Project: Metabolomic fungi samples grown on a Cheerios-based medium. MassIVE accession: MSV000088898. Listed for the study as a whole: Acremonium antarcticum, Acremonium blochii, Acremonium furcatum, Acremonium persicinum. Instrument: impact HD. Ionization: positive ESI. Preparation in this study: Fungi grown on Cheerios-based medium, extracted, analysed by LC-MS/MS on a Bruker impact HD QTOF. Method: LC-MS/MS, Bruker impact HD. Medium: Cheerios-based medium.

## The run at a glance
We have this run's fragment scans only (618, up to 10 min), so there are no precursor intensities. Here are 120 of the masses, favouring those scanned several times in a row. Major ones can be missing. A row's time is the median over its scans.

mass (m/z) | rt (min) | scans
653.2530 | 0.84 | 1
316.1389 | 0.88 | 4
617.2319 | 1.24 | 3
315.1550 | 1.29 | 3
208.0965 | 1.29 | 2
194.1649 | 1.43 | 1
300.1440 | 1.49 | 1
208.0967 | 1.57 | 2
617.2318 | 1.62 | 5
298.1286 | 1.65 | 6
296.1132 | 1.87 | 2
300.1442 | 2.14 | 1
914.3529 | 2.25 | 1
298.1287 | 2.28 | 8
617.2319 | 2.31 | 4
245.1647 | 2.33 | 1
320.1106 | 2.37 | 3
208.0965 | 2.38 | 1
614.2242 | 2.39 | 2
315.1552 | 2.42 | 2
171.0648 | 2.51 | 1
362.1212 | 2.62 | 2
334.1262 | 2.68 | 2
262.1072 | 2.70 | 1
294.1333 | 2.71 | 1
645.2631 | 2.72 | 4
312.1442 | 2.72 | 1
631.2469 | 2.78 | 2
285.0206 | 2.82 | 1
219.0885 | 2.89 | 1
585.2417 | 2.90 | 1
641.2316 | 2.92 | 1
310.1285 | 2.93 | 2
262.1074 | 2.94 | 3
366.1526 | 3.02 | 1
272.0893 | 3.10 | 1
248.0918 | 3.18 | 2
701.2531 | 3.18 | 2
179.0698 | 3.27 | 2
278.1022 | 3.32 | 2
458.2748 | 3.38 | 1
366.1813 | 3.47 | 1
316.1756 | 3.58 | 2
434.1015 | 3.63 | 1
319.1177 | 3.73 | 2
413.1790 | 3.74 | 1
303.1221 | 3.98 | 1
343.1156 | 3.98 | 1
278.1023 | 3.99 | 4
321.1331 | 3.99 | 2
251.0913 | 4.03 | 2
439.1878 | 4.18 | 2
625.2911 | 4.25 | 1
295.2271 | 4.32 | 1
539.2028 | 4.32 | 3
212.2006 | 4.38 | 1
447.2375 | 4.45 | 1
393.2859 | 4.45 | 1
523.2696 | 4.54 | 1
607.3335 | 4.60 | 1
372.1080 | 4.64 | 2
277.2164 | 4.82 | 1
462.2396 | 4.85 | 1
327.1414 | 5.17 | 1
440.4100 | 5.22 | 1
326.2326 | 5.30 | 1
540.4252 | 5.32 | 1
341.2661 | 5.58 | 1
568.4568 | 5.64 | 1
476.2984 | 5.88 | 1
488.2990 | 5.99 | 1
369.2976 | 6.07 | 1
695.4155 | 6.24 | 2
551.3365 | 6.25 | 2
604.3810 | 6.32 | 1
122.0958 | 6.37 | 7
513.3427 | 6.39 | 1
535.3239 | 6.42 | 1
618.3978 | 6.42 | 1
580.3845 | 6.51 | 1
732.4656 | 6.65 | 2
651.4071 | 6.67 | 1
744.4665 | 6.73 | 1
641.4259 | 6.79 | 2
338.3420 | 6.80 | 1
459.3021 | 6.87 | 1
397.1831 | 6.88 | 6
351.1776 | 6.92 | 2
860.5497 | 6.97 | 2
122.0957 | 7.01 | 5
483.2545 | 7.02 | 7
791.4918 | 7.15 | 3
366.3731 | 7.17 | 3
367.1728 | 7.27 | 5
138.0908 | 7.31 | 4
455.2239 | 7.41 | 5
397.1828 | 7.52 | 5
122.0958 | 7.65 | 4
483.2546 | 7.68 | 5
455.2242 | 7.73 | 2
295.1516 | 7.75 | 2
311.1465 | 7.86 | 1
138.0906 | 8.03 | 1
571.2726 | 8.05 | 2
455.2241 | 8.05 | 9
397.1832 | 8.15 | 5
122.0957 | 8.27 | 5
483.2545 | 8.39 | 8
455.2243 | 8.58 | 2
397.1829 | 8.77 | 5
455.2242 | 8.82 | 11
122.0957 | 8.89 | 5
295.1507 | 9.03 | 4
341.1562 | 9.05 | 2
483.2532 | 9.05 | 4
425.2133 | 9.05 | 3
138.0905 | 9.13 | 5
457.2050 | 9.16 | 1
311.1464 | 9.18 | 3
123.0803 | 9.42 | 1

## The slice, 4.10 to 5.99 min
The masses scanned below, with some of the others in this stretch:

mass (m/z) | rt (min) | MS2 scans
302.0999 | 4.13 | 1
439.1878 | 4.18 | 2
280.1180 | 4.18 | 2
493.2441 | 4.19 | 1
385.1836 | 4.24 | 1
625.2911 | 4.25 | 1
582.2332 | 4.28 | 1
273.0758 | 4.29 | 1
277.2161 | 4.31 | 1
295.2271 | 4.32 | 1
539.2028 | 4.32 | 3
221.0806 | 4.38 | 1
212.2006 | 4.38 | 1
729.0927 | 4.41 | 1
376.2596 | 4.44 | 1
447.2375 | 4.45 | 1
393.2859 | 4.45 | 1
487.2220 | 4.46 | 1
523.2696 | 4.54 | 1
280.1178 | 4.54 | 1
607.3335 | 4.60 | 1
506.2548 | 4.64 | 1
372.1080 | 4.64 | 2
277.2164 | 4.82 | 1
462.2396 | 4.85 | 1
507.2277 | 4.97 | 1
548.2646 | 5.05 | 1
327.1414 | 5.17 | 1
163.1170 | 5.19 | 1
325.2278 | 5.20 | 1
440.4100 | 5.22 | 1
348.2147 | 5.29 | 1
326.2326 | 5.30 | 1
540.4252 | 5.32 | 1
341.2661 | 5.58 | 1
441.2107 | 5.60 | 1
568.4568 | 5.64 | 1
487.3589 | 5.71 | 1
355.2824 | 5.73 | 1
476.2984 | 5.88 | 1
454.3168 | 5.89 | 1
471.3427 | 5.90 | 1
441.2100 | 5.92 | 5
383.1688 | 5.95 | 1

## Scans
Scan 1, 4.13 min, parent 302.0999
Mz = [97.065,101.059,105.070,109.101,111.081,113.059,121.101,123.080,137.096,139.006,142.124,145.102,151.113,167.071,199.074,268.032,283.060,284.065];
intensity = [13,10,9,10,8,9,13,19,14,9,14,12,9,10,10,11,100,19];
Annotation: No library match. No confident formula. Low-mass fragments fit 145.102 C11H13+, 121.101 C9H13+, 111.081 C7H11O+, 109.101 C8H13+, 105.070 C8H9+.

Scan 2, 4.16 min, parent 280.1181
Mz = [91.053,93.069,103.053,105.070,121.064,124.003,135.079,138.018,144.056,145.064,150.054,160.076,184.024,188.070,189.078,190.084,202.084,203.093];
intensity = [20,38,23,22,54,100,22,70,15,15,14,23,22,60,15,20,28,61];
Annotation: Likely formula C14H17NO5 ([M+H]+, ion C14H18NO5+).
Possible structures for C14H17NO5 [M+H]+ (probability): C=C1C(O)C2(C(=O)N1OC)C(C=CC)C=CC(=O)C2O (11%); Curvupallide B, C=C1C2=C(C(=O)N1OC)C(O)C(O)C(C=CC=CC)O2 (4%); not listed (85%)
Assigned peaks: 91.053 C7H7+; 93.069 C7H9+; 103.053 C8H7+; 105.070 C8H9+; 121.064 C8H9O+; 135.079 C9H11O+; 138.018 C6H4NO3+; 145.064 C10H9O+; 150.054 C8H8NO2+; 160.076 C10H10NO+; 184.024 C7H6NO5+ (loss of C7H12); 188.070 C11H10NO2+ (loss of C3H8O3); 190.084 C11H12NO2+ (loss of C3H6O3)

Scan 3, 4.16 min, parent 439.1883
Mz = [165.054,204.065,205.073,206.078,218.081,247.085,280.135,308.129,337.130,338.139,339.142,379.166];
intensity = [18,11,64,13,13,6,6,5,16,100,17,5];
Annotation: Level 2: Brasiliamide A | C24H26N2O6 | [M+H]+ | COc1cc(CC(=CNC(C)=O)N(CC(=O)Cc2ccccc2)C(C)=O)cc2c1OCO2. Compound class: Organoheterocyclic compounds > Benzodioxoles.
Assigned peaks: 165.054 C9H9O3+ (piece *Cc1cc(OC)c2c(c1)OCO2); 204.065 C11H10NO3+; 218.081 C12H12NO3+; 247.085 C16H11N2O+; 280.135 C18H18NO2+; 308.129 C19H18NO3+; 338.139 C20H20NO4+; 379.166 C22H23N2O4+ (loss of C2H4O2)

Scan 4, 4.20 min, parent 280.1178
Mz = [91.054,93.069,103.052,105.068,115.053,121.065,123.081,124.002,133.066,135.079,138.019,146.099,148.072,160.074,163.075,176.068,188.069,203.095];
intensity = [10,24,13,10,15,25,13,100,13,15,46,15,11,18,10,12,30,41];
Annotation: Likely formula C14H17NO5 ([M+H]+, ion C14H18NO5+).
Possible structures for C14H17NO5 [M+H]+ (probability): C=C1C(O)C2(C(=O)N1OC)C(C=CC)C=CC(=O)C2O (11%); Curvupallide B, C=C1C2=C(C(=O)N1OC)C(O)C(O)C(C=CC=CC)O2 (4%); not listed (85%)
Assigned peaks: 91.054 C7H7+; 93.069 C7H9+; 115.053 C9H7+; 121.065 C8H9O+; 133.066 C9H9O+; 135.079 C9H11O+; 138.019 C6H4NO3+; 163.075 C10H11O2+; 188.069 C11H10NO2+ (loss of C3H8O3)

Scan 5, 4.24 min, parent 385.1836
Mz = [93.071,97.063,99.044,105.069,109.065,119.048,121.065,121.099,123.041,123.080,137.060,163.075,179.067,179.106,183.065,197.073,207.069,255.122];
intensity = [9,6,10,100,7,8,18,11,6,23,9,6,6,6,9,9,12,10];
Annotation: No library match. Formula candidates: C17H30NaO8+ 0.14. Low-mass fragments fit 105.069 C8H9+, 93.071 C7H9+.

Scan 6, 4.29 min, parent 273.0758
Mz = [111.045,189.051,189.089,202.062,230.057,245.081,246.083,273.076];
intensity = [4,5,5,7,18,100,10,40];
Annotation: Ion formula C15H13O5+; adduct and structure open.
Assigned peaks: 111.045 C6H7O2+; 189.089 C12H13O2+ (loss of C3O3); 245.081 C14H13O4+ (loss of CO); 273.076 C15H13O5+ (precursor)

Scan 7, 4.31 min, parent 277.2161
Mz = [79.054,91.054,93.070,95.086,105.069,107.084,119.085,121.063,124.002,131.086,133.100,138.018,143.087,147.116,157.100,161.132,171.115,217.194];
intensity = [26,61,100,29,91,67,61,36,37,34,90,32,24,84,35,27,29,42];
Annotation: Ion formula C18H29O2+; adduct and structure open.
Assigned peaks: 79.054 C6H7+; 91.054 C7H7+; 93.070 C7H9+; 95.086 C7H11+; 105.069 C8H9+; 107.084 C8H11+; 119.085 C9H11+; 121.063 C8H9O+; 131.086 C10H11+; 133.100 C10H13+; 143.087 C11H11+; 147.116 C11H15+; 161.132 C12H17+; 217.194 C16H25+ (loss of C2H4O2)

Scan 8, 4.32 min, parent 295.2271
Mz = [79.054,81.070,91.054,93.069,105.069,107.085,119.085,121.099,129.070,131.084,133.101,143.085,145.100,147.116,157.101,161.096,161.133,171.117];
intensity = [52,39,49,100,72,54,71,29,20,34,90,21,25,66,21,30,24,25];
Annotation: Ion formula C18H31O3+; adduct and structure open.
Assigned peaks: 79.054 C6H7+; 81.070 C6H9+; 91.054 C7H7+; 93.069 C7H9+; 105.069 C8H9+; 107.085 C8H11+; 119.085 C9H11+; 129.070 C10H9+; 131.084 C10H11+; 133.101 C10H13+; 143.085 C11H11+; 145.100 C11H13+; 147.116 C11H15+; 157.101 C12H13+; 161.096 C11H13O+; 161.133 C12H17+

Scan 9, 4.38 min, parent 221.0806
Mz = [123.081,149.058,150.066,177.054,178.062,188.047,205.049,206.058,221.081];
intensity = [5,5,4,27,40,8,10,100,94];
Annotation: C12H12O4, [M+H]+: Eugenitin or an isomer (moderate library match). COc1cc2oc(C)cc(=O)c2c(O)c1C. (Benzopyrans).
Assigned peaks: 149.058 C9H9O2+ (loss of C3H4O2); 177.054 C10H9O3+ (loss of C2H4O); 205.049 C11H9O4+ (loss of CH4); 221.081 C12H13O4+ (precursor)

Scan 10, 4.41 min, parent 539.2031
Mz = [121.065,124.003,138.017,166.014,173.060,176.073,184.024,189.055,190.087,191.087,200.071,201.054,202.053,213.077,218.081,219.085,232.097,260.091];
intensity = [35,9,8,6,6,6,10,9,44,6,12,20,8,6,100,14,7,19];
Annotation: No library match. Formula candidates: C28H31N2O9+ 0.10.

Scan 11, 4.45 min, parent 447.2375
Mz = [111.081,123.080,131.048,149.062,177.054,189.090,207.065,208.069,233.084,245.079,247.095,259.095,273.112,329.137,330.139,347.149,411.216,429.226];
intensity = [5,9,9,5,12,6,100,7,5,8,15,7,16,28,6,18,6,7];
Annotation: Likely formula C25H34O7 ([M+H]+, ion C25H35O7+).
Assigned peaks: 111.081 C7H11O+; 131.048 C9H7O+; 177.054 C10H9O3+; 189.090 C12H13O2+; 207.065 C11H11O4+; 245.079 C14H13O4+; 247.095 C14H15O4+; 259.095 C15H15O4+; 273.112 C16H17O4+; 329.137 C19H21O5+; 347.149 C19H23O6+; 411.216 C25H31O5+ (loss of 2 H2O); 429.226 C25H33O6+ (loss of H2O)

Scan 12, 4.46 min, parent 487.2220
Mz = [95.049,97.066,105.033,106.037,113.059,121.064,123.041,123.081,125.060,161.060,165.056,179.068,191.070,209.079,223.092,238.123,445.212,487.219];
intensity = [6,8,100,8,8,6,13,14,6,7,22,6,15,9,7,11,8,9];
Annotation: Likely formula C29H30N2O5 ([M+H]+, ion C29H31N2O5+). Likely class: Benzodioxoles. A better scan would help confirm this.
Possible structures for C29H30N2O5 [M+H]+ (probability): Chrysosporazine D, COc1cc(CC2CN(C(C)=O)C(Cc3ccccc3)CN2C(=O)c2ccccc2)cc2c1OCO2 (36%); Chrysosporazine U, COc1cc(CC2CN(C(=O)c3ccccc3)C(Cc3ccccc3)CN2C(C)=O)cc2c1OCO2 (17%); not listed (47%)
Assigned peaks: 95.049 C6H7O+; 97.066 C6H9O+; 105.033 C7H5O+; 113.059 C6H9O2+; 121.064 C8H9O+; 125.060 C7H9O2+; 161.060 C10H9O2+; 165.056 C9H9O3+; 191.070 C11H11O3+; 238.123 C16H16NO+; 445.212 C27H29N2O4+ (loss of C2H2O); 487.219 C29H31N2O5+ (precursor)

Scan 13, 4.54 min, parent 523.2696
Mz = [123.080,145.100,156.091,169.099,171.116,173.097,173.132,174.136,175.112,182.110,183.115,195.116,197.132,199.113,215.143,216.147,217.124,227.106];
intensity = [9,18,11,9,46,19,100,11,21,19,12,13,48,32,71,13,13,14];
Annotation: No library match. No confident formula. Low-mass fragments fit 173.132 C13H17+, 171.116 C13H15+.

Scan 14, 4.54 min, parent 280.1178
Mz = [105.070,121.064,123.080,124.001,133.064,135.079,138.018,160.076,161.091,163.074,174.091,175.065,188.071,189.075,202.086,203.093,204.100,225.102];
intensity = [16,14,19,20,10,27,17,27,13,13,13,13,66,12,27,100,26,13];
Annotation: Best ion formula, uncertain: C14H18NO5+.
Possible structures for C14H17NO5 [M+H]+ (probability): C=C1C(O)C2(C(=O)N1OC)C(=CCC)C=CC(=O)C2O (22%); CCC=C1C=CC(=O)C(O)C12C(=O)N(OC)C1(C)OC21 (4%); not listed (74%)
Assigned peaks: 105.070 C8H9+; 121.064 C8H9O+; 133.064 C9H9O+; 135.079 C9H11O+; 138.018 C6H4NO3+; 160.076 C10H10NO+; 163.074 C10H11O2+; 174.091 C11H12NO+; 188.071 C11H10NO2+ (loss of C3H8O3); 202.086 C12H12NO2+ (loss of C2H6O3); 204.100 C12H14NO2+ (loss of C2H4O3)

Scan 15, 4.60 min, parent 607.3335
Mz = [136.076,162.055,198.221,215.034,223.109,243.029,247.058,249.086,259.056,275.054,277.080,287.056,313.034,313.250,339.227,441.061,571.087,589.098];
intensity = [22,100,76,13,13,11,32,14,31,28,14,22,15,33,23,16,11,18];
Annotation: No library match. Formula candidates: C30H47N4O9+ 0.09.

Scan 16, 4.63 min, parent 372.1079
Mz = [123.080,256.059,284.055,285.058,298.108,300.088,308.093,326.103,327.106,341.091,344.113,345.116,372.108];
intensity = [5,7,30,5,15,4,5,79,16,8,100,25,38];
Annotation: Likely formula C19H17NO7 ([M+H]+, ion C19H18NO7+).
Possible structures for C19H17NO7 [M+H]+ (probability): CCCCc1cc2c(c(O)c1OC)C(=O)c1[nH]c(C(=O)O)cc(=O)c1C2=O (in silico) (11%); not listed (89%)
Assigned peaks: 256.059 C14H10NO4+; 284.055 C15H10NO5+ (loss of C4H8O2); 298.108 C17H16NO4+ (loss of C2H2O3); 300.088 C16H14NO5+ (loss of C3H4O2); 308.093 C18H14NO4+ (loss of CH2O2 + H2O); 326.103 C18H16NO5+ (loss of CH2O2); 344.113 C18H18NO6+ (loss of CO); 372.108 C19H18NO7+ (precursor)

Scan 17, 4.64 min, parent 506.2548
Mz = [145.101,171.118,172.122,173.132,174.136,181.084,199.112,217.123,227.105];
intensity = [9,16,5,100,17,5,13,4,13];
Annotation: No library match. No confident formula. Low-mass fragments fit 173.132 C13H17+, 145.101 C11H13+.

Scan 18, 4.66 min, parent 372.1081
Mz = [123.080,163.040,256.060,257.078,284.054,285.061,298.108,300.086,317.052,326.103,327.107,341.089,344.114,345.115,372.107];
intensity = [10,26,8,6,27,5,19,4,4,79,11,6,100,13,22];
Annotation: Likely formula C19H17NO7 ([M+H]+, ion C19H18NO7+).
Possible structures for C19H17NO7 [M+H]+ (probability): CCCCc1cc2c(c(O)c1OC)C(=O)c1[nH]c(C(=O)O)cc(=O)c1C2=O (in silico) (11%); not listed (89%)
Assigned peaks: 163.040 C9H7O3+; 256.060 C14H10NO4+; 257.078 C15H13O4+; 284.054 C15H10NO5+ (loss of C4H8O2); 298.108 C17H16NO4+ (loss of C2H2O3); 300.086 C16H14NO5+ (loss of C3H4O2); 326.103 C18H16NO5+ (loss of CH2O2); 344.114 C18H18NO6+ (loss of CO); 372.107 C19H18NO7+ (precursor)

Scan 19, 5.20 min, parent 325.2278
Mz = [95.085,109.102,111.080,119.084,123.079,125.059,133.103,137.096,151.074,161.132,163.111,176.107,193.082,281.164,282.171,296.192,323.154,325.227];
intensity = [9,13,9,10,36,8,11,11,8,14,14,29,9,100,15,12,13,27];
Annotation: Best ion formula, uncertain: C21H29N2O+.
Assigned peaks: 95.085 C7H11+; 109.102 C8H13+; 111.080 C7H11O+; 119.084 C9H11+; 137.096 C9H13O+; 161.132 C12H17+; 163.111 C11H15O+; 176.107 C11H14NO+; 281.164 C18H21N2O+ (loss of C3H8); 325.227 C21H29N2O+ (precursor)

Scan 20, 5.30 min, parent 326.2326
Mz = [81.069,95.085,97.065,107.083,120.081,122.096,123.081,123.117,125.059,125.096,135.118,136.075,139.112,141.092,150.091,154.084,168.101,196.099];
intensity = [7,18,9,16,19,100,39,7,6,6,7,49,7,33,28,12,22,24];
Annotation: Likely formula C18H31NO4 ([M+H]+, ion C18H32NO4+).
Assigned peaks: 81.069 C6H9+; 95.085 C7H11+; 97.065 C6H9O+; 120.081 C8H10N+; 122.096 C8H12N+; 123.117 C9H15+; 125.059 C7H9O2+; 125.096 C8H13O+; 135.118 C10H15+; 136.075 C8H10NO+; 139.112 C9H15O+; 141.092 C8H13O2+; 150.091 C9H12NO+; 168.101 C9H14NO2+

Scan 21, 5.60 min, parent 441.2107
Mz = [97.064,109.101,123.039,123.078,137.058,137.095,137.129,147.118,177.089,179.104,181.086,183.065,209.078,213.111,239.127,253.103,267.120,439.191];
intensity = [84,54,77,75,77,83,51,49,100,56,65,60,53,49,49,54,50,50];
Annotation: Best ion formula, uncertain: C20H34NaO9+. A better scan would help confirm this.
Assigned peaks: 97.064 C6H9O+; 109.101 C8H13+; 137.058 C8H9O2+; 137.095 C9H13O+; 147.118 C11H15+; 179.104 C9H16NaO2+; 181.086 C10H13O3+; 183.065 C9H11O4+; 253.103 C11H18NaO5+; 267.120 C12H20NaO5+

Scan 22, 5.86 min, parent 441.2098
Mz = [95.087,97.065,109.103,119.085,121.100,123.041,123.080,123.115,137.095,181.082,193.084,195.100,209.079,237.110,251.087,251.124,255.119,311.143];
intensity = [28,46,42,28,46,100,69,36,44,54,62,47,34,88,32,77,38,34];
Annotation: Best ion formula, uncertain: C20H34NaO9+. A better scan would help confirm this.
Assigned peaks: 97.065 C6H9O+; 119.085 C9H11+; 121.100 C9H13+; 137.095 C9H13O+; 181.082 C8H14NaO3+; 251.087 C11H16NaO5+; 251.124 C12H20NaO4+; 255.119 C11H20NaO5+; 311.143 C14H24NaO6+

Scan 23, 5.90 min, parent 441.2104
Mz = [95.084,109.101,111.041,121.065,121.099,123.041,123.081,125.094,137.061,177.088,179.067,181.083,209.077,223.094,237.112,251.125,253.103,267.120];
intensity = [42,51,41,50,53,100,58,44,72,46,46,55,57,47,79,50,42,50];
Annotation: Best ion formula, uncertain: C20H34NaO9+. A better scan would help confirm this.
Assigned peaks: 109.101 C8H13+; 111.041 C4H8NaO2+; 121.065 C8H9O+; 125.094 C6H14NaO+; 177.088 C9H14NaO2+; 179.067 C8H12NaO3+; 181.083 C8H14NaO3+; 223.094 C10H16NaO4+; 237.112 C13H17O4+; 251.125 C12H20NaO4+; 253.103 C11H18NaO5+; 267.120 C12H20NaO5+

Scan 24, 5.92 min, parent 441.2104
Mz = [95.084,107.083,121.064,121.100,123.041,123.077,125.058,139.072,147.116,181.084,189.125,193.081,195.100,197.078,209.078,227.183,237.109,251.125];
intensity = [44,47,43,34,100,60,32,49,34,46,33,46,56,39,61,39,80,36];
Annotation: Best ion formula, uncertain: C20H34NaO9+. A better scan would help confirm this.
Assigned peaks: 95.084 C7H11+; 121.064 C8H9O+; 139.072 C6H12NaO2+; 147.116 C11H15+; 189.125 C11H18NaO+; 197.078 C8H14NaO4+; 237.109 C11H18NaO4+; 251.125 C12H20NaO4+

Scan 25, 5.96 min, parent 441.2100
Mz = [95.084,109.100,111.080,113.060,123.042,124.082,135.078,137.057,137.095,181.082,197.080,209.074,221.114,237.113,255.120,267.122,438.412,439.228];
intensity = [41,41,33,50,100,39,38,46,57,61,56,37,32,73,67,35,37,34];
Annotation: Best ion formula, uncertain: C20H34NaO9+. A better scan would help confirm this.
Assigned peaks: 95.084 C7H11+; 109.100 C8H13+; 111.080 C7H11O+; 113.060 C6H9O2+; 135.078 C7H12NaO+; 137.057 C6H10NaO2+; 181.082 C8H14NaO3+; 197.080 C10H13O4+; 221.114 C11H18NaO3+; 237.113 C13H17O4+; 255.120 C11H20NaO5+

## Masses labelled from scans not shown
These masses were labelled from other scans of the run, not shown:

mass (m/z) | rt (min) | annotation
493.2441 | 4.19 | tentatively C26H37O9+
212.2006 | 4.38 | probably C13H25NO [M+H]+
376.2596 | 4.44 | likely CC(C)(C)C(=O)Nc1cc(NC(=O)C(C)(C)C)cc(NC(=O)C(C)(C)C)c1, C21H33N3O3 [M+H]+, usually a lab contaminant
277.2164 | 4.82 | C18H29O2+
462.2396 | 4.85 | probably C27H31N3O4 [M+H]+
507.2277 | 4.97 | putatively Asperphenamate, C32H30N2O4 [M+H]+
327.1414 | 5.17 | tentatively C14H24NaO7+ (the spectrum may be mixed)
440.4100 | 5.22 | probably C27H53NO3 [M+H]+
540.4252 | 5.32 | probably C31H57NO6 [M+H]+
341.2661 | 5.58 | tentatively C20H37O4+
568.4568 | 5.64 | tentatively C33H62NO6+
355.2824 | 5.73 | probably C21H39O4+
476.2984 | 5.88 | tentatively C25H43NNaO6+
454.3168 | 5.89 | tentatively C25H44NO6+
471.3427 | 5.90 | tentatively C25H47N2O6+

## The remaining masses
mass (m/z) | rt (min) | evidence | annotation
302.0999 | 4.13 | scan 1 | unknown
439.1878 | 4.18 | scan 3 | putatively Brasiliamide A, C24H26N2O6 [M+H]+
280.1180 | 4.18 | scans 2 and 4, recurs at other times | probably C14H17NO5 [M+H]+ (perhaps background, or a peak's tail)
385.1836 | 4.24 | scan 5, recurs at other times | unknown (perhaps background, or a peak's tail)
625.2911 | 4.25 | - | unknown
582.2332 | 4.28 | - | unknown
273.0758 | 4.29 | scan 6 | C15H13O5+
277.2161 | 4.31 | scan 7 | C18H29O2+
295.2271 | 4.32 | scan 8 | C18H31O3+
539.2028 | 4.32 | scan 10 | unknown
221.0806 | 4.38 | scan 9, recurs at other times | tentatively Eugenitin or an isomer, C12H12O4 [M+H]+ (perhaps background, or a peak's tail)
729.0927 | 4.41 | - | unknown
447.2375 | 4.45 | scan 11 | probably C25H34O7 [M+H]+
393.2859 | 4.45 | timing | probably [M+NH4]+ of the molecule that gives 376.2596 (C21H33N3O3), usually a lab contaminant
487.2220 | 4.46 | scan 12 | probably C29H30N2O5 [M+H]+
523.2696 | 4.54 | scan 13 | unknown
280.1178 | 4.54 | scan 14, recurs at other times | tentatively C14H18NO5+ (perhaps background, or a peak's tail)
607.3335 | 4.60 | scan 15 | unknown
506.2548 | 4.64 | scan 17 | unknown
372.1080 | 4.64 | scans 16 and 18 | probably C19H17NO7 [M+H]+
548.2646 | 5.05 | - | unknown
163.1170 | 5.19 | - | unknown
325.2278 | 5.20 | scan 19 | tentatively C21H29N2O+
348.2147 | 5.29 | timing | probably [M+Na]+ of the molecule that gives 326.2326 (C18H31NO4)
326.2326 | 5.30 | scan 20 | probably C18H31NO4 [M+H]+
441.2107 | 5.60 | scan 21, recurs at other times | tentatively C20H34NaO9+ (perhaps background, or a peak's tail)
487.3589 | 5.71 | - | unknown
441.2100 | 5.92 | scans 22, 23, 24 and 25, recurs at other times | tentatively C20H34NaO9+ (perhaps background, or a peak's tail)
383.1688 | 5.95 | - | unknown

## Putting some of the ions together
- At 4.44 min, 2 masses probably come from one molecule, likely CC(C)(C)C(=O)Nc1cc(NC(=O)C(C)(C)C)cc(NC(=O)C(C)(C)C)c1 (C21H33N3O3), usually a lab contaminant: 376.2596 [M+H]+ and 393.2859 [M+NH4]+.
- At 5.30 min, 2 masses probably come from one molecule, C18H31NO4: 326.2326 [M+H]+ and 348.2147 [M+Na]+.